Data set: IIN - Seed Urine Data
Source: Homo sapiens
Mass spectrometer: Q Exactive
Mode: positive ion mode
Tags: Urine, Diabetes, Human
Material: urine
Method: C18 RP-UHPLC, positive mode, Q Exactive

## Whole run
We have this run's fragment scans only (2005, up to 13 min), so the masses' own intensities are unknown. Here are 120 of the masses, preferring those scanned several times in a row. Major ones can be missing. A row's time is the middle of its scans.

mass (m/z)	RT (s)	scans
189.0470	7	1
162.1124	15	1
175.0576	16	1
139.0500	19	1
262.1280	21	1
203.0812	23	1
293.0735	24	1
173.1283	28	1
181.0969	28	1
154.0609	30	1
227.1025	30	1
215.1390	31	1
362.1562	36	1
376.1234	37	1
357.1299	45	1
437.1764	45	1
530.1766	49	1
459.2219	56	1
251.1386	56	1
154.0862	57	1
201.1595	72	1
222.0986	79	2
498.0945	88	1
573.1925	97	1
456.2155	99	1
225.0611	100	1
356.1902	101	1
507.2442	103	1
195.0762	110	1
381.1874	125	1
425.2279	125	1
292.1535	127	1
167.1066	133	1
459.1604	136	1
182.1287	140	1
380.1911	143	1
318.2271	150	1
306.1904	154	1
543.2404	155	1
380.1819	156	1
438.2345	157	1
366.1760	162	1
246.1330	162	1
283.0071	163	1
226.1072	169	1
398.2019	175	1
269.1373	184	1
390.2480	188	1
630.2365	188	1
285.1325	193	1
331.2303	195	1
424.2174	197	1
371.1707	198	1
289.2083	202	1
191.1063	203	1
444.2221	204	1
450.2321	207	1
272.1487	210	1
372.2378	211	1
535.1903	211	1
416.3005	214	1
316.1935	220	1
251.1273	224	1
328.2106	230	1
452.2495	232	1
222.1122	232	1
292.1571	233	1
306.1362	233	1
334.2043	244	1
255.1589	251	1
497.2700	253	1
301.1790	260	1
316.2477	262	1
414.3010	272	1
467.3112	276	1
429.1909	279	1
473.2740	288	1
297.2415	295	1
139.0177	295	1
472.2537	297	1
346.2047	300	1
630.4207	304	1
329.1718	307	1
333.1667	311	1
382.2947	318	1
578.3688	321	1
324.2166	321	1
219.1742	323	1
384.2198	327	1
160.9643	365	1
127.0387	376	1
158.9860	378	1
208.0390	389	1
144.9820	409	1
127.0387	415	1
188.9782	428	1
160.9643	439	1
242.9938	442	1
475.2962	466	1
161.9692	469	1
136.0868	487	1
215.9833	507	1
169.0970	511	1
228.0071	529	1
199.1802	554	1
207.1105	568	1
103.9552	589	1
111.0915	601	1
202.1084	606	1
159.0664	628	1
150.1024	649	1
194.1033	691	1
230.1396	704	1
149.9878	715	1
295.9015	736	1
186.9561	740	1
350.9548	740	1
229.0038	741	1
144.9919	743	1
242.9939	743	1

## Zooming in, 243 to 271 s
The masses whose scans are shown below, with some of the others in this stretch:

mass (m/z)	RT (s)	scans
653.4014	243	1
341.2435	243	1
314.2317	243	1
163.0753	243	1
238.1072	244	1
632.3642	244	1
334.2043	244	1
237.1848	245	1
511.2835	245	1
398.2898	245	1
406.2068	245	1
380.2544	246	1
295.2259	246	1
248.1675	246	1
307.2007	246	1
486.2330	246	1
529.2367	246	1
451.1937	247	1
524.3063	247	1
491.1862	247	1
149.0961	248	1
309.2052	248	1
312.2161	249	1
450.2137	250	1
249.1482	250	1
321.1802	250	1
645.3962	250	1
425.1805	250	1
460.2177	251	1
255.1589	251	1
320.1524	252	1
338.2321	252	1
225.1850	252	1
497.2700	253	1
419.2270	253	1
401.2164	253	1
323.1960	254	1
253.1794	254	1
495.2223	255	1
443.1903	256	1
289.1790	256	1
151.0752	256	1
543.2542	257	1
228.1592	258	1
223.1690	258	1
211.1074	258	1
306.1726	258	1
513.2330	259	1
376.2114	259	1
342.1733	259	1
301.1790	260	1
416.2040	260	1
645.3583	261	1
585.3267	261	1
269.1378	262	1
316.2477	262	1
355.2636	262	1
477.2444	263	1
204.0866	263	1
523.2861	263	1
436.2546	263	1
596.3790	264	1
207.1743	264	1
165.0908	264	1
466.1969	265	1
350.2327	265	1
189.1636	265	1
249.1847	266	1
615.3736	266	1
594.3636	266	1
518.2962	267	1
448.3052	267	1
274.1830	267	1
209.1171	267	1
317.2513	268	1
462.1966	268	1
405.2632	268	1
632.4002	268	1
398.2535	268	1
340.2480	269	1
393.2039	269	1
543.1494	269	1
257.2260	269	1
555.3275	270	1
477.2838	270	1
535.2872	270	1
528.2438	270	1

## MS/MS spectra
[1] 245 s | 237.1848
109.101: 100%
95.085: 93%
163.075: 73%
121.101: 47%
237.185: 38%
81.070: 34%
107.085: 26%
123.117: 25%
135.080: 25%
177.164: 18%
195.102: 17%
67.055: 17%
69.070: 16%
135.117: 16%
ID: Composition C15H25O2+; not identified further.
Assigned peaks: 67.055 C5H7+ | 69.070 C5H9+ | 81.070 C6H9+ | 95.085 C7H11+ | 107.085 C8H11+ | 109.101 C8H13+ | 121.101 C9H13+ | 123.117 C9H15+ | 135.080 C9H11O+ | 135.117 C10H15+ | 177.164 C13H21+ (C2H4O2 lost) | 237.185 C15H25O2+ precursor
Possible structures (probability): farnesoic acid, CC(C)=CCCC(C)=CCCC(C)=CC(=O)O as [M+H]+ 7% | CC(=CC(=O)O)CCC1C(C)(C)CCCC1(C)O as [M+H-H2O]+ 3% | not listed 90%

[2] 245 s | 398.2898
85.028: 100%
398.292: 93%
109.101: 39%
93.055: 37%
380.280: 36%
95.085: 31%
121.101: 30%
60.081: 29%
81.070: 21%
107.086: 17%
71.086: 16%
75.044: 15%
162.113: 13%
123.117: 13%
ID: [M+H]+ of CAR 15:2;O, C22H39NO5 (rule-based lipid annotation).
Assigned peaks: 60.081 C3H10N+ | 71.086 C5H11+ | 75.044 C3H7O2+ | 81.070 C6H9+ | 85.028 C4H5O2+ | 93.055 C3H9O3+ | 95.085 C7H11+ | 107.086 C8H11+ | 109.101 C8H13+ | 121.101 C9H13+ | 123.117 C9H15+ | 162.113 C7H16NO3+ | 380.280 C22H38NO4+ (H2O lost) | 398.292 C22H40NO5+ precursor

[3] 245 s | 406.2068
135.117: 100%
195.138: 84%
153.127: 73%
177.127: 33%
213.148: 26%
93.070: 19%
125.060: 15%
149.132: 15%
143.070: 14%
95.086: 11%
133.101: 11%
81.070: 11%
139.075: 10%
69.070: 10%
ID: Level 3: related to the [M+NH4]+ ion of 2-[2-[(Z)-pent-2-enyl]-3-[3,4,5-trihydroxy-6-(hydroxymethyl)oxan-2-yl]oxycyclopentyl]acetic acid, CCC=CCC1C(CC(=O)O)CCC1OC1OC(CO)C(O)C(O)C1O, with +O -H2 (+13.9793 Da). (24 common, 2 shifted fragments) Likely C18H28O9, observed as [M+NH4]+. Treat the relationship as a lead only.
Assigned peaks: 69.070 C5H9+ | 81.070 C6H9+ | 93.070 C7H9+ | 95.086 C7H11+ | 125.060 C7H9O2+ | 133.101 C10H13+ | 135.117 C10H15+ | 139.075 C8H11O2+ | 149.132 C11H17+ | 153.127 C10H17O+ | 177.127 C12H17O+ | 195.138 C12H19O2+

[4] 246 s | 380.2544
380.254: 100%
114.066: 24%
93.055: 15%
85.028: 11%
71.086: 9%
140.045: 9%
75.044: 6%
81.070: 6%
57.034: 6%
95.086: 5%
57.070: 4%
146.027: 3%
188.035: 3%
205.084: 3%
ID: Ion C20H34N3O4+; neutral C20H33N3O4, RDBE 6; structure open.
Assigned peaks: 57.034 C3H5O+ | 57.070 C4H9+ | 71.086 C5H11+ | 75.044 C3H7O2+ | 81.070 C6H9+ | 85.028 C4H5O2+ | 93.055 C3H9O3+ | 95.086 C7H11+ | 114.066 C4H8N3O+ | 140.045 C5H6N3O2+ | 188.035 C10H6NO3+ | 205.084 C10H11N3O2+• | 380.254 C20H34N3O4+ precursor

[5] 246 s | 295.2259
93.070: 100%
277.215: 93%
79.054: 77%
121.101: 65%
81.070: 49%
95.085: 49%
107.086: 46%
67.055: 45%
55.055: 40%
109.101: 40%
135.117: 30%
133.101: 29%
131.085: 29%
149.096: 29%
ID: Composition C18H31O3+; not identified further.
Assigned peaks: 55.055 C4H7+ | 67.055 C5H7+ | 79.054 C6H7+ | 81.070 C6H9+ | 93.070 C7H9+ | 95.085 C7H11+ | 107.086 C8H11+ | 109.101 C8H13+ | 121.101 C9H13+ | 131.085 C10H11+ | 133.101 C10H13+ | 135.117 C10H15+ | 149.096 C10H13O+ | 277.215 C18H29O2+ (H2O lost)

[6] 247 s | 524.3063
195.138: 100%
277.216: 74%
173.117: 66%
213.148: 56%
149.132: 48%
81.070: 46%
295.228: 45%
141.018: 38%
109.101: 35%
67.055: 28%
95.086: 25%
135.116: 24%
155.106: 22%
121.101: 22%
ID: C24H46NO11+; most likely C24H42O11 as [M+NH4]+. No structure assigned. Likely class: Fatty Acyls.
Assigned peaks: 67.055 C5H7+ | 81.070 C6H9+ | 95.086 C7H11+ | 109.101 C8H13+ | 121.101 C9H13+ | 135.116 C10H15+ | 141.018 C6H5O4+ | 149.132 C11H17+ | 155.106 C9H15O2+ | 173.117 C9H17O3+ | 195.138 C12H19O2+ | 213.148 C12H21O3+ | 277.216 C18H29O2+ | 295.228 C18H31O3+

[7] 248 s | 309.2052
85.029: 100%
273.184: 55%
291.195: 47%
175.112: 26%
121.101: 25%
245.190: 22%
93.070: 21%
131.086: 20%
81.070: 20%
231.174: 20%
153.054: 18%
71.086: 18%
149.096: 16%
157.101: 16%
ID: Composition C18H29O4+; not identified further.
Assigned peaks: 71.086 C5H11+ | 81.070 C6H9+ | 85.029 C4H5O2+ | 93.070 C7H9+ | 121.101 C9H13+ | 131.086 C10H11+ | 149.096 C10H13O+ | 153.054 C8H9O3+ | 157.101 C12H13+ | 175.112 C12H15O+ | 231.174 C16H23O+ (C2H6O3 lost) | 245.190 C17H25O+ (CH2O2 + H2O lost) | 273.184 C18H25O2+ (2 H2O lost) | 291.195 C18H27O3+ (H2O lost)

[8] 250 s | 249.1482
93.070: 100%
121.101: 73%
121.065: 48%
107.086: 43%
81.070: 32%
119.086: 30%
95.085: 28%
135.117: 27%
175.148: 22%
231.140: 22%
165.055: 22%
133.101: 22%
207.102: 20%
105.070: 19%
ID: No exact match. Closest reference: 7alpha-Hydroxydehydrocostus lactone, C=C1CCC2(O)C(=C)C(=O)OC2C2C(=C)CCC12 ([M+H]+ 247.1329), shifted by +2.0157 (+H2). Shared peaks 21, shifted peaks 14. Ion C15H21O3+, neutral C15H20O3. The formula is firmer than the structure.
Assigned peaks: 81.070 C6H9+ | 93.070 C7H9+ | 95.085 C7H11+ | 105.070 C8H9+ | 107.086 C8H11+ | 119.086 C9H11+ | 121.065 C8H9O+ | 121.101 C9H13+ | 133.101 C10H13+ | 135.117 C10H15+ | 175.148 C13H19+ (C2H2O3 lost)

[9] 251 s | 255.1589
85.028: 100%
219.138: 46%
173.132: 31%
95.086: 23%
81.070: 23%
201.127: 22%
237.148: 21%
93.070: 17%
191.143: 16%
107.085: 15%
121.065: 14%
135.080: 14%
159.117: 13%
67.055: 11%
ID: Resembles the [M+H-H2O]+ spectrum of FA 18:2;O3 (m/z 311.2217); the precursor differs by -C4H8. (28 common, 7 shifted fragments) That gives C14H23O4+. The formula is firmer than the structure.
Assigned peaks: 67.055 C5H7+ | 81.070 C6H9+ | 93.070 C7H9+ | 95.086 C7H11+ | 107.085 C8H11+ | 121.065 C8H9O+ | 135.080 C9H11O+ | 159.117 C12H15+ | 173.132 C13H17+ | 201.127 C14H17O+ (3 H2O lost) | 219.138 C14H19O2+ (2 H2O lost) | 237.148 C14H21O3+ (H2O lost)

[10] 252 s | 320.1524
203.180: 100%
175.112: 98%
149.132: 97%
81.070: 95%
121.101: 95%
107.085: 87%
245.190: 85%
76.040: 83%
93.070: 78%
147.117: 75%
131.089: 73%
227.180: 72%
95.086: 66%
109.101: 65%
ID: C14H26NO5S+; most likely C14H25NO5S as [M+H]+. No structure assigned. This scan alone may not settle the call.
Assigned peaks: 76.040 C2H6NO2+ | 81.070 C6H9+ | 93.070 C7H9+ | 95.086 C7H11+ | 107.085 C8H11+ | 109.101 C8H13+ | 121.101 C9H13+ | 131.089 C7H15S+ | 147.117 C11H15+ | 149.132 C11H17+ | 175.112 C12H15O+
Possible structures for C14H25NO5S [M+H]+ (probability): CCCCCC1OC(O)CC1SCC(NC(C)=O)C(=O)O 11% | CCCCCC(O)C(CC=O)SCC(NC(C)=O)C(=O)O 3% | CCCCCCC(CC(=O)O)SCC(NC(C)=O)C(=O)O (in silico) 3% | not listed 83%

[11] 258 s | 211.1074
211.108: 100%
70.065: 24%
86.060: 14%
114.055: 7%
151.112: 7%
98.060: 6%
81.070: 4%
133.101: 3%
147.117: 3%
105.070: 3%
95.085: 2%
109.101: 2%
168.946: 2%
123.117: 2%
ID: C10H15N2O3+; most likely C10H14N2O3 as [M+H]+. No structure assigned. Likely class: Carboxylic acids and derivatives.
Assigned peaks: 70.065 C4H8N+ | 81.070 C6H9+ | 86.060 C4H8NO+ | 95.085 C7H11+ | 98.060 C5H8NO+ | 105.070 C8H9+ | 109.101 C8H13+ | 114.055 C5H8NO2+ (C5H7NO lost) | 123.117 C9H15+ (CN2O3 lost) | 211.108 C10H15N2O3+ precursor
Possible structures for C10H14N2O3 [M+H]+ (probability): Cyclic-Pro-hyp, O=C1C2CC(O)CN2C(=O)C2CCCN12 43% | not listed 57%

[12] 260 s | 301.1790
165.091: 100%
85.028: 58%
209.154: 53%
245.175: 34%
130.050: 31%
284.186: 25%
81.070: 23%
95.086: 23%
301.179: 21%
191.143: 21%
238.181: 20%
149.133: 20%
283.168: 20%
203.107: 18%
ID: Tentative composition C19H25O3+. May be an in-source fragment.
Assigned peaks: 81.070 C6H9+ | 85.028 C4H5O2+ | 95.086 C7H11+ | 149.133 C11H17+ | 165.091 C10H13O2+ | 191.143 C13H19O+ | 203.107 C13H15O2+ (C6H10O lost) | 209.154 C13H21O2+ (C6H4O lost) | 283.168 C19H23O2+ (H2O lost) | 301.179 C19H25O3+ precursor

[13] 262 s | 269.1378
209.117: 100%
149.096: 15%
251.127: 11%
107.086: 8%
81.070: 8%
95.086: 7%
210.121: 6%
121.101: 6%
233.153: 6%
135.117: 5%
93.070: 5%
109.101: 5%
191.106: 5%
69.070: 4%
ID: Composition C14H21O5+; not identified further.
Assigned peaks: 69.070 C5H9+ | 81.070 C6H9+ | 93.070 C7H9+ | 95.086 C7H11+ | 107.086 C8H11+ | 109.101 C8H13+ | 121.101 C9H13+ | 135.117 C10H15+ | 149.096 C10H13O+ | 191.106 C12H15O2+ (C2H6O3 lost) | 209.117 C12H17O3+ (C2H4O2 lost) | 251.127 C14H19O4+ (H2O lost)

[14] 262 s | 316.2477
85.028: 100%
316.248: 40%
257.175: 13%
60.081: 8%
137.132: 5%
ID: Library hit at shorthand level: CAR 10:0 | C17H33NO4 | [M+H]+. The spectrum gives chain length, not branching or attachment site.
Assigned peaks: 60.081 C3H10N+ | 85.028 C4H5O2+ | 257.175 C14H25O4+ (C3H9N lost) | 316.248 C17H34NO4+ precursor

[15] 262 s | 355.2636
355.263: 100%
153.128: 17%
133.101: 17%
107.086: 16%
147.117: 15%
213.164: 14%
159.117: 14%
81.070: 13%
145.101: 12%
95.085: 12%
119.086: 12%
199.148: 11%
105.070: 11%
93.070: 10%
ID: Composition C24H35O2+; not identified further. Likely class: Steroids and steroid derivatives.
Assigned peaks: 81.070 C6H9+ | 93.070 C7H9+ | 95.085 C7H11+ | 105.070 C8H9+ | 107.086 C8H11+ | 119.086 C9H11+ | 133.101 C10H13+ | 145.101 C11H13+ | 147.117 C11H15+ | 153.128 C10H17O+ | 159.117 C12H15+ | 199.148 C15H19+ | 213.164 C16H21+ | 355.263 C24H35O2+ precursor

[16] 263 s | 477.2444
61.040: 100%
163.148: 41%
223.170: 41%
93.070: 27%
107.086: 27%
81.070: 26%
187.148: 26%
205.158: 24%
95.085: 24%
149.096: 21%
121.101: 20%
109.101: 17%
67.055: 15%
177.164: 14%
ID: Ranked ion formulas (unconfirmed): C21H37N2O10+ 0.48. Fragments with one fitting formula: 163.148 C12H19+, 149.096 C10H13O+, 121.101 C9H13+, 109.101 C8H13+, 107.086 C8H11+, 95.085 C7H11+, 93.070 C7H9+, 81.070 C6H9+, 67.055 C5H7+.

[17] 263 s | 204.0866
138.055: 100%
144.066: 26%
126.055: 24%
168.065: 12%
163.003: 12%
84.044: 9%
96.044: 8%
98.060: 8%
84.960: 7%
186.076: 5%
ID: Composition C8H14NO5+; not identified further. Likely class: Organooxygen compounds.
Assigned peaks: 84.044 C4H6NO+ | 96.044 C5H6NO+ | 98.060 C5H8NO+ | 126.055 C6H8NO2+ (C2H6O3 lost) | 138.055 C7H8NO2+ | 144.066 C6H10NO3+ (C2H4O2 lost) | 168.065 C8H10NO3+ (2 H2O lost) | 186.076 C8H12NO4+ (H2O lost)

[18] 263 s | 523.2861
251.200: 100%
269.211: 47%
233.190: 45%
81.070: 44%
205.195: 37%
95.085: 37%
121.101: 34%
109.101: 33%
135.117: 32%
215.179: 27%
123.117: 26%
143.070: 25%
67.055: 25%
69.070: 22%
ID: C23H43N2O11+; most likely C23H39NO11 as [M+NH4]+. No structure assigned.
Assigned peaks: 67.055 C5H7+ | 69.070 C5H9+ | 81.070 C6H9+ | 95.085 C7H11+ | 109.101 C8H13+ | 121.101 C9H13+ | 123.117 C9H15+ | 135.117 C10H15+ | 143.070 C7H11O3+ | 205.195 C15H25+ | 215.179 C16H23+ | 233.190 C16H25O+ | 251.200 C16H27O2+ | 269.211 C16H29O3+

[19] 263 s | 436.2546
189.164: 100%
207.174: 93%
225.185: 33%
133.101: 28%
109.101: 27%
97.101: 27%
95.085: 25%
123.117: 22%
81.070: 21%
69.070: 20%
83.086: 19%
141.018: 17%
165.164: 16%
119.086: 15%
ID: C20H38NO9+; most likely C20H34O9 as [M+NH4]+. No structure assigned.
Assigned peaks: 69.070 C5H9+ | 81.070 C6H9+ | 83.086 C6H11+ | 95.085 C7H11+ | 97.101 C7H13+ | 109.101 C8H13+ | 119.086 C9H11+ | 123.117 C9H15+ | 133.101 C10H13+ | 141.018 C6H5O4+ | 165.164 C12H21+ | 189.164 C14H21+ | 207.174 C14H23O+ | 225.185 C14H25O2+

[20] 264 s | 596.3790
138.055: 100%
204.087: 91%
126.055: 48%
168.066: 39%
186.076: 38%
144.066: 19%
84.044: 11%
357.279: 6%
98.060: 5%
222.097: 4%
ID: [M+H]+ of C32H53NO9; a weak lead is CC(=O)NC1C(OC2CC3C4CCC(C(C)CCC(=O)O)C4(C)CCC3C3(C)CCC(O)CC23)OC(CO)C(O)C1O or something close to it. Likely class: Steroids and steroid derivatives.
Assigned peaks: 84.044 C4H6NO+ | 98.060 C5H8NO+ | 126.055 C6H8NO2+ | 138.055 C7H8NO2+ | 144.066 C6H10NO3+ | 168.066 C8H10NO3+ | 186.076 C8H12NO4+ | 204.087 C8H14NO5+ | 222.097 C8H16NO6+ | 357.279 C24H37O2+
Possible structures for C32H53NO9 [M+H]+ (probability): CC(=O)NC1C(OC2CC3C4CCC(C(C)CCC(=O)O)C4(C)CCC3C3(C)CCC(O)CC23)OC(CO)C(O)C1O 11% | CC(=O)NC1C(OC2CCC3(C)C(C2)CC(O)C2C3CCC3(C)C(C(C)CCC(=O)O)CCC23)OC(CO)C(O)C1O 8% | CC(=O)NC1C(OC2CC3CC(O)CCC3(C)C3CCC4(C)C(C(C)CCC(=O)O)CCC4C23)OC(CO)C(O)C1O 5% | CC(=O)NC1C(OC2CCC3(C)C(CCC4C3CC(O)C3(C)C(C(C)CCC(=O)O)CCC43)C2)OC(CO)C(O)C1O 5% | CC(=O)NC1C(OC2CCC3(C)C(C2)C(O)CC2C4CCC(C(C)CCC(=O)O)C4(C)CCC23)OC(CO)C(O)C1O 4% | not listed 67%

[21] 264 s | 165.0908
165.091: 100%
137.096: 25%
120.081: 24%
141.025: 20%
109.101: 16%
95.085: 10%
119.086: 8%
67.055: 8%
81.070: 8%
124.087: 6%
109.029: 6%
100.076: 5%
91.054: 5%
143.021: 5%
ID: Neutral losses: CO to 137.096, CH2O2 to 119.086, C4H8 to 109.029. Fragments with one fitting formula: 137.096 C9H13O+, 124.087 C6H10N3+, 120.081 C8H10N+, 119.086 C9H11+, 109.101 C8H13+, 109.029 C6H5O2+, 95.085 C7H11+, 91.054 C7H7+, 81.070 C6H9+, 67.055 C5H7+.

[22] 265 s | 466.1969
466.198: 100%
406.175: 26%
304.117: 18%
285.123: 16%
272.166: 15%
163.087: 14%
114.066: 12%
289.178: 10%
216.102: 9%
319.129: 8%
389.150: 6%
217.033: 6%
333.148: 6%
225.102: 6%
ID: Tentative composition C25H28N3O6+.
Assigned peaks: 114.066 C4H8N3O+ | 163.087 C9H11N2O+ | 216.102 C13H14NO2+ | 217.033 C6H7N3O6+• | 225.102 C14H13N2O+ | 272.166 C17H22NO2+ | 285.123 C16H17N2O3+ | 289.178 C16H23N3O2+• | 304.117 C16H18NO5+ | 319.129 C16H19N2O5+ | 333.148 C22H21O3+ | 389.150 C23H21N2O4+ (C2H7NO2 lost) | 406.175 C23H24N3O4+ (C2H4O2 lost) | 466.198 C25H28N3O6+ precursor
Possible structures for C25H27N3O6 [M+H]+ (probability): Uroerythrin, C=CC1=C(C)C(=O)N=C1C=c1[nH]c(=Cc2[nH]c(O)c(C)c2CCC(=O)O)c(CCC(=O)O)c1C 8% | C=CC1=C(C)C(=Cc2[nH]c(C=C3NC(=O)C(C)=C3CCC(=O)O)c(CCC(=O)O)c2C)NC1=O 6% | C=CC1=C(C)C(=O)NC1=Cc1[nH]c(C=C2NC(=O)C(C)=C2CCC(=O)O)c(CCC(=O)O)c1C 6% | C=CC1=C(C)C(C=c2[nH]c(=Cc3[nH]c(O)c(C)c3CCC(=O)O)c(CCC(=O)O)c2C)=NC1=O 4% | not listed 76%

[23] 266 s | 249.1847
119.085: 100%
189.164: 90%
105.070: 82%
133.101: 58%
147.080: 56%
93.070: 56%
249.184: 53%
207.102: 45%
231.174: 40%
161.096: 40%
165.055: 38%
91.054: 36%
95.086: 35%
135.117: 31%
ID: Composition C16H25O2+; not identified further.
Assigned peaks: 91.054 C7H7+ | 93.070 C7H9+ | 95.086 C7H11+ | 105.070 C8H9+ | 119.085 C9H11+ | 133.101 C10H13+ | 135.117 C10H15+ | 147.080 C10H11O+ | 161.096 C11H13O+ (C5H12O lost) | 189.164 C14H21+ (C2H4O2 lost) | 231.174 C16H23O+ (H2O lost) | 249.184 C16H25O2+ precursor

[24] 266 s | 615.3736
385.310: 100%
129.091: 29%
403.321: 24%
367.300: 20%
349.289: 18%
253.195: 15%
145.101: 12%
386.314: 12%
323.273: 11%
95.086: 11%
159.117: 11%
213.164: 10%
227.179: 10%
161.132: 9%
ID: C32H55O11+; most likely C32H54O11 as [M+H]+. No structure assigned. Likely class: Steroids and steroid derivatives.
Assigned peaks: 95.086 C7H11+ | 129.091 C7H13O2+ | 145.101 C11H13+ | 159.117 C12H15+ | 161.132 C12H17+ | 213.164 C16H21+ | 227.179 C17H23+ | 253.195 C19H25+ | 323.273 C24H35+ | 385.310 C26H41O2+ | 403.321 C26H43O3+

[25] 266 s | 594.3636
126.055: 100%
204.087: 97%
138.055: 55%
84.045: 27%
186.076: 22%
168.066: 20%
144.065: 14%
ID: [M+H]+ of C32H51NO9; a weak lead is CC(=O)NC1C(OC2C=C3CC(O)CCC3(C)C3CCC4(C)C(C(C)CCC(=O)O)CCC4C23)OC(CO)C(O)C1O or something close to it. Likely class: Steroids and steroid derivatives.
Assigned peaks: 84.045 C4H6NO+ | 126.055 C6H8NO2+ | 138.055 C7H8NO2+ | 144.065 C6H10NO3+ | 168.066 C8H10NO3+ | 186.076 C8H12NO4+ | 204.087 C8H14NO5+
Possible structures (probability): CC(=O)NC1C(OC2C=C3CC(O)CCC3(C)C3CCC4(C)C(C(C)CCC(=O)O)CCC4C23)OC(CO)C(O)C1O as [M+H]+ 34% | CC(=O)NC1C(OC2CCC3(C)C(C2)C(O)C(O)C2C4CCC(C(C)CCC(=O)O)C4(C)CCC23)OC(CO)C(O)C1O as [M+H-H2O]+ 8% | not listed 58%

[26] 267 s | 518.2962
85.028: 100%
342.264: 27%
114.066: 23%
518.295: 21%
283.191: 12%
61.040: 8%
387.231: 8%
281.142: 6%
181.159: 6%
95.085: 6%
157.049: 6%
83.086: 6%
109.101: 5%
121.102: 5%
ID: Ranked ion formulas (unconfirmed): C26H40N5O6+ 0.11. Neutral losses: C6H8O6 to 342.264. Fragments with one fitting formula: 114.066 C4H8N3O+, 109.101 C8H13+, 95.085 C7H11+, 85.028 C4H5O2+, 83.086 C6H11+.

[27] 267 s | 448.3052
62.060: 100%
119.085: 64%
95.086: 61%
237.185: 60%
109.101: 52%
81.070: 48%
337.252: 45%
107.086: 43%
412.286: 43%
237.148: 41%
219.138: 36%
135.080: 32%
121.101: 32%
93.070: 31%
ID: Composition C26H42NO5+; not identified further. Likely class: Steroids and steroid derivatives.
Assigned peaks: 62.060 C2H8NO+ | 81.070 C6H9+ | 93.070 C7H9+ | 95.086 C7H11+ | 107.086 C8H11+ | 109.101 C8H13+ | 119.085 C9H11+ | 121.101 C9H13+ | 135.080 C9H11O+ | 219.138 C14H19O2+ | 237.148 C14H21O3+ | 237.185 C15H25O2+ | 337.252 C24H33O+ | 412.286 C26H38NO3+ (2 H2O lost)

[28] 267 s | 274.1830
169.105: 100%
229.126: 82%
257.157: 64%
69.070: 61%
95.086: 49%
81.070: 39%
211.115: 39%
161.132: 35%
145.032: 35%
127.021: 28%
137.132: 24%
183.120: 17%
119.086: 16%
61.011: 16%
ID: Composition C14H28NO2S+; not identified further.
Assigned peaks: 61.011 C2H5S+ | 69.070 C5H9+ | 81.070 C6H9+ | 95.086 C7H11+ | 119.086 C9H11+ | 127.021 C6H7OS+ | 137.132 C10H17+ | 145.032 C6H9O2S+ | 161.132 C12H17+ | 169.105 C10H17S+ | 183.120 C11H19S+ (C3H9NO2 lost) | 211.115 C12H19OS+ | 229.126 C12H21O2S+ (C2H7N lost) | 257.157 C14H25O2S+ (NH3 lost)

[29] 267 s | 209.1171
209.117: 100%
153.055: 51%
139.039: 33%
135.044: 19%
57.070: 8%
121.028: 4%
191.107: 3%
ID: Composition C12H17O3+; not identified further.
Assigned peaks: 57.070 C4H9+ | 121.028 C7H5O2+ (C5H12O lost) | 135.044 C8H7O2+ (C4H10O lost) | 139.039 C7H7O3+ (C5H10 lost) | 153.055 C8H9O3+ (C4H8 lost) | 191.107 C12H15O2+ (H2O lost) | 209.117 C12H17O3+ precursor

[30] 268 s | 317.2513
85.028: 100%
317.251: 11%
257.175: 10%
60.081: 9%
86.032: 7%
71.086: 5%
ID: Tentative composition C17H34NO4+. What was isolated is the M+1 isotope of that ion.

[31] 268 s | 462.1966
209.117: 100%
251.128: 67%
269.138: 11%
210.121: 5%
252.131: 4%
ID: C20H32NO11+; most likely C20H28O11 as [M+NH4]+. No structure assigned.
Assigned peaks: 209.117 C12H17O3+ | 251.128 C14H19O4+ | 269.138 C14H21O5+

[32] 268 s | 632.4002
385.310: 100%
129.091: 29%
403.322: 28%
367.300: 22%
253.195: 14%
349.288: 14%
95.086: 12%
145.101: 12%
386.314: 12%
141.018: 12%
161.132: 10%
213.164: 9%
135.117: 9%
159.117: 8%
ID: Elutes with scan 24, and the two masses fit one molecule, C32H54O11, as [M+H]+ there and [M+NH4]+ here. That would make the ion C32H58NO11+.

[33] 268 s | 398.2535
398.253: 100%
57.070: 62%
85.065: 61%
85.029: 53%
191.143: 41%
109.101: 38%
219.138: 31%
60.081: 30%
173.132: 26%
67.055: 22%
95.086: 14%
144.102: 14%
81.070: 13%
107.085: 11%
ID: [M+H]+ of CAR 14:3;O2, C21H35NO6 (rule-based lipid annotation). The places of the oxygens and of any double bond are not determined.
Assigned peaks: 57.070 C4H9+ | 60.081 C3H10N+ | 67.055 C5H7+ | 81.070 C6H9+ | 85.029 C4H5O2+ | 85.065 C5H9O+ | 95.086 C7H11+ | 107.085 C8H11+ | 109.101 C8H13+ | 144.102 C7H14NO2+ | 173.132 C13H17+ | 191.143 C13H19O+ | 219.138 C14H19O2+ | 398.253 C21H36NO6+ precursor

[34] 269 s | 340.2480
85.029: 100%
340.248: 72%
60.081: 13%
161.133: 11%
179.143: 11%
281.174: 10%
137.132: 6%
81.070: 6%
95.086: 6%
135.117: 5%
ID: acylcarnitine; CAR 12:2; C19H33NO4; [M+H]+. The chain is known only by its carbons and double bonds.
Assigned peaks: 60.081 C3H10N+ | 81.070 C6H9+ | 85.029 C4H5O2+ | 95.086 C7H11+ | 135.117 C10H15+ | 137.132 C10H17+ | 161.133 C12H17+ | 179.143 C12H19O+ | 281.174 C16H25O4+ (C3H9N lost) | 340.248 C19H34NO4+ precursor

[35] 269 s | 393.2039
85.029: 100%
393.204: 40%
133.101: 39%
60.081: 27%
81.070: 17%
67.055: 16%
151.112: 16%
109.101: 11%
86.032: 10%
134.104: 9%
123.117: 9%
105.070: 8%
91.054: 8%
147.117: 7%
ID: Ranked ion formulas (unconfirmed): C17H33N2O6S+ 0.12. Fragments with one fitting formula: 151.112 C10H15O+, 147.117 C11H15+, 133.101 C10H13+, 123.117 C9H15+, 109.101 C8H13+, 105.070 C8H9+, 91.054 C7H7+, 85.029 C4H5O2+, 81.070 C6H9+, 67.055 C5H7+, 60.081 C3H10N+.

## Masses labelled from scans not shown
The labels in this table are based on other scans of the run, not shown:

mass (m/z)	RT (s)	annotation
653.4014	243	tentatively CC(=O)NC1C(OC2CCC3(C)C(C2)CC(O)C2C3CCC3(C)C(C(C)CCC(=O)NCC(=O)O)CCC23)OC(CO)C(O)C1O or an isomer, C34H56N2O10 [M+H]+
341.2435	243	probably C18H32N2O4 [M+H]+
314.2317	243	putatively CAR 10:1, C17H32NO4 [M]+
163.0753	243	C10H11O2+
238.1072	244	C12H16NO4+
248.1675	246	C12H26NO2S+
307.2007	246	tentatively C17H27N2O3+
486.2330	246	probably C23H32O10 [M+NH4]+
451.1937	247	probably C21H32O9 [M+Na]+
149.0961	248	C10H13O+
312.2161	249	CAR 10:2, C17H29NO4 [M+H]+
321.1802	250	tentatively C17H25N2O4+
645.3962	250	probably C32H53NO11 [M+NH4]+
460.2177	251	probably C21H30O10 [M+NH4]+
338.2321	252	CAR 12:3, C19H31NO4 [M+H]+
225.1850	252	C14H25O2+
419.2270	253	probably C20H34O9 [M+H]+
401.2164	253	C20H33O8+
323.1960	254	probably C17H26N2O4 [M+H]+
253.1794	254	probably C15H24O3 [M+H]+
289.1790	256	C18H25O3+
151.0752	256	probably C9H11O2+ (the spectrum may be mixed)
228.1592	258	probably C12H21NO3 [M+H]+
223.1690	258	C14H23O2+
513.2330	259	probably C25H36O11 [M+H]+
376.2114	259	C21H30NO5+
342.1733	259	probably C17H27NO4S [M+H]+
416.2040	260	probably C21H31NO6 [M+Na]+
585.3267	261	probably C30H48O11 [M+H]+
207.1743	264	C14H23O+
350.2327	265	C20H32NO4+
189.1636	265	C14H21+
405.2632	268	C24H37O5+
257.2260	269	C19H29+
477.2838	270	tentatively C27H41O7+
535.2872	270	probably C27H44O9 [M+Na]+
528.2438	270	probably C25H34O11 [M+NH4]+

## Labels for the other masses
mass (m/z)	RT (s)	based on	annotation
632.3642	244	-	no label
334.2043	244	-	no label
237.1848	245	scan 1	C15H25O2+
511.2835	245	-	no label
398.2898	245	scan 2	CAR 15:2;O, C22H39NO5 [M+H]+
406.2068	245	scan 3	probably C18H28O9 [M+NH4]+
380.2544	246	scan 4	C20H34N3O4+
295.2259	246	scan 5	C18H31O3+
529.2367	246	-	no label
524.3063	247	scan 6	probably C24H42O11 [M+NH4]+
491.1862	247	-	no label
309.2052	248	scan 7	C18H29O4+
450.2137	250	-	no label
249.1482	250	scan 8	probably C15H20O3 [M+H]+
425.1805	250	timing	probably [M+H-H2O]+ of the molecule that gives 460.2177 (C21H30O10)
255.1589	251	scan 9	C14H23O4+
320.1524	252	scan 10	probably C14H25NO5S [M+H]+
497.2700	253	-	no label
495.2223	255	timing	probably [M+H-H2O]+ of the molecule that gives 513.2330 (C25H36O11)
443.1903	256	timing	probably [M+H]+ of the molecule that gives 460.2177 (C21H30O10)
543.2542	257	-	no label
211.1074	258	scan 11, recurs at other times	probably C10H14N2O3 [M+H]+ (perhaps background, or a peak's tail)
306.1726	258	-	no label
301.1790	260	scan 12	tentatively C19H25O3+
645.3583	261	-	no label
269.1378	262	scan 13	C14H21O5+
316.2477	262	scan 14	putatively CAR 10:0, C17H33NO4 [M+H]+
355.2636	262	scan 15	C24H35O2+
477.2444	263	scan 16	no label
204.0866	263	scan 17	C8H14NO5+
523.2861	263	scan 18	probably C23H39NO11 [M+NH4]+
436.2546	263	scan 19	probably C20H34O9 [M+NH4]+
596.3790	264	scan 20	tentatively CC(=O)NC1C(OC2CC3C4CCC(C(C)CCC(=O)O)C4(C)CCC3C3(C)CCC(O)CC23)OC(CO)C(O)C1O or an isomer, C32H53NO9 [M+H]+
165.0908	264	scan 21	no label
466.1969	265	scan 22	tentatively C25H28N3O6+
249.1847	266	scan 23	C16H25O2+
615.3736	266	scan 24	probably C32H54O11 [M+H]+
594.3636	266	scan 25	tentatively CC(=O)NC1C(OC2C=C3CC(O)CCC3(C)C3CCC4(C)C(C(C)CCC(=O)O)CCC4C23)OC(CO)C(O)C1O or an isomer, C32H51NO9 [M+H]+
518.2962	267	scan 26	no label
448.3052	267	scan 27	C26H42NO5+
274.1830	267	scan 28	C14H28NO2S+
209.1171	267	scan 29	C12H17O3+
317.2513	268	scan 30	perhaps an isotope peak of C17H34NO4+
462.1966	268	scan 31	probably C20H28O11 [M+NH4]+
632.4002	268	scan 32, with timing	probably [M+NH4]+ of the molecule that gives 615.3736 (C32H54O11)
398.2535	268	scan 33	CAR 14:3;O2, C21H35NO6 [M+H]+
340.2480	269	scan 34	CAR 12:2, C19H33NO4 [M+H]+
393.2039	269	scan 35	no label
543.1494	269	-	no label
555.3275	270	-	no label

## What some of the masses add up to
- At 251 s, 3 masses probably come from one molecule, C21H30O10: 460.2177 [M+NH4]+, 443.1903 [M+H]+ and 425.1805 [M+H-H2O]+.
- At 259 s, 2 masses probably come from one molecule, C25H36O11: 513.2330 [M+H]+ and 495.2223 [M+H-H2O]+.
- At 266 s, 2 masses probably come from one molecule, C32H54O11: 615.3736 [M+H]+ and 632.4002 [M+NH4]+.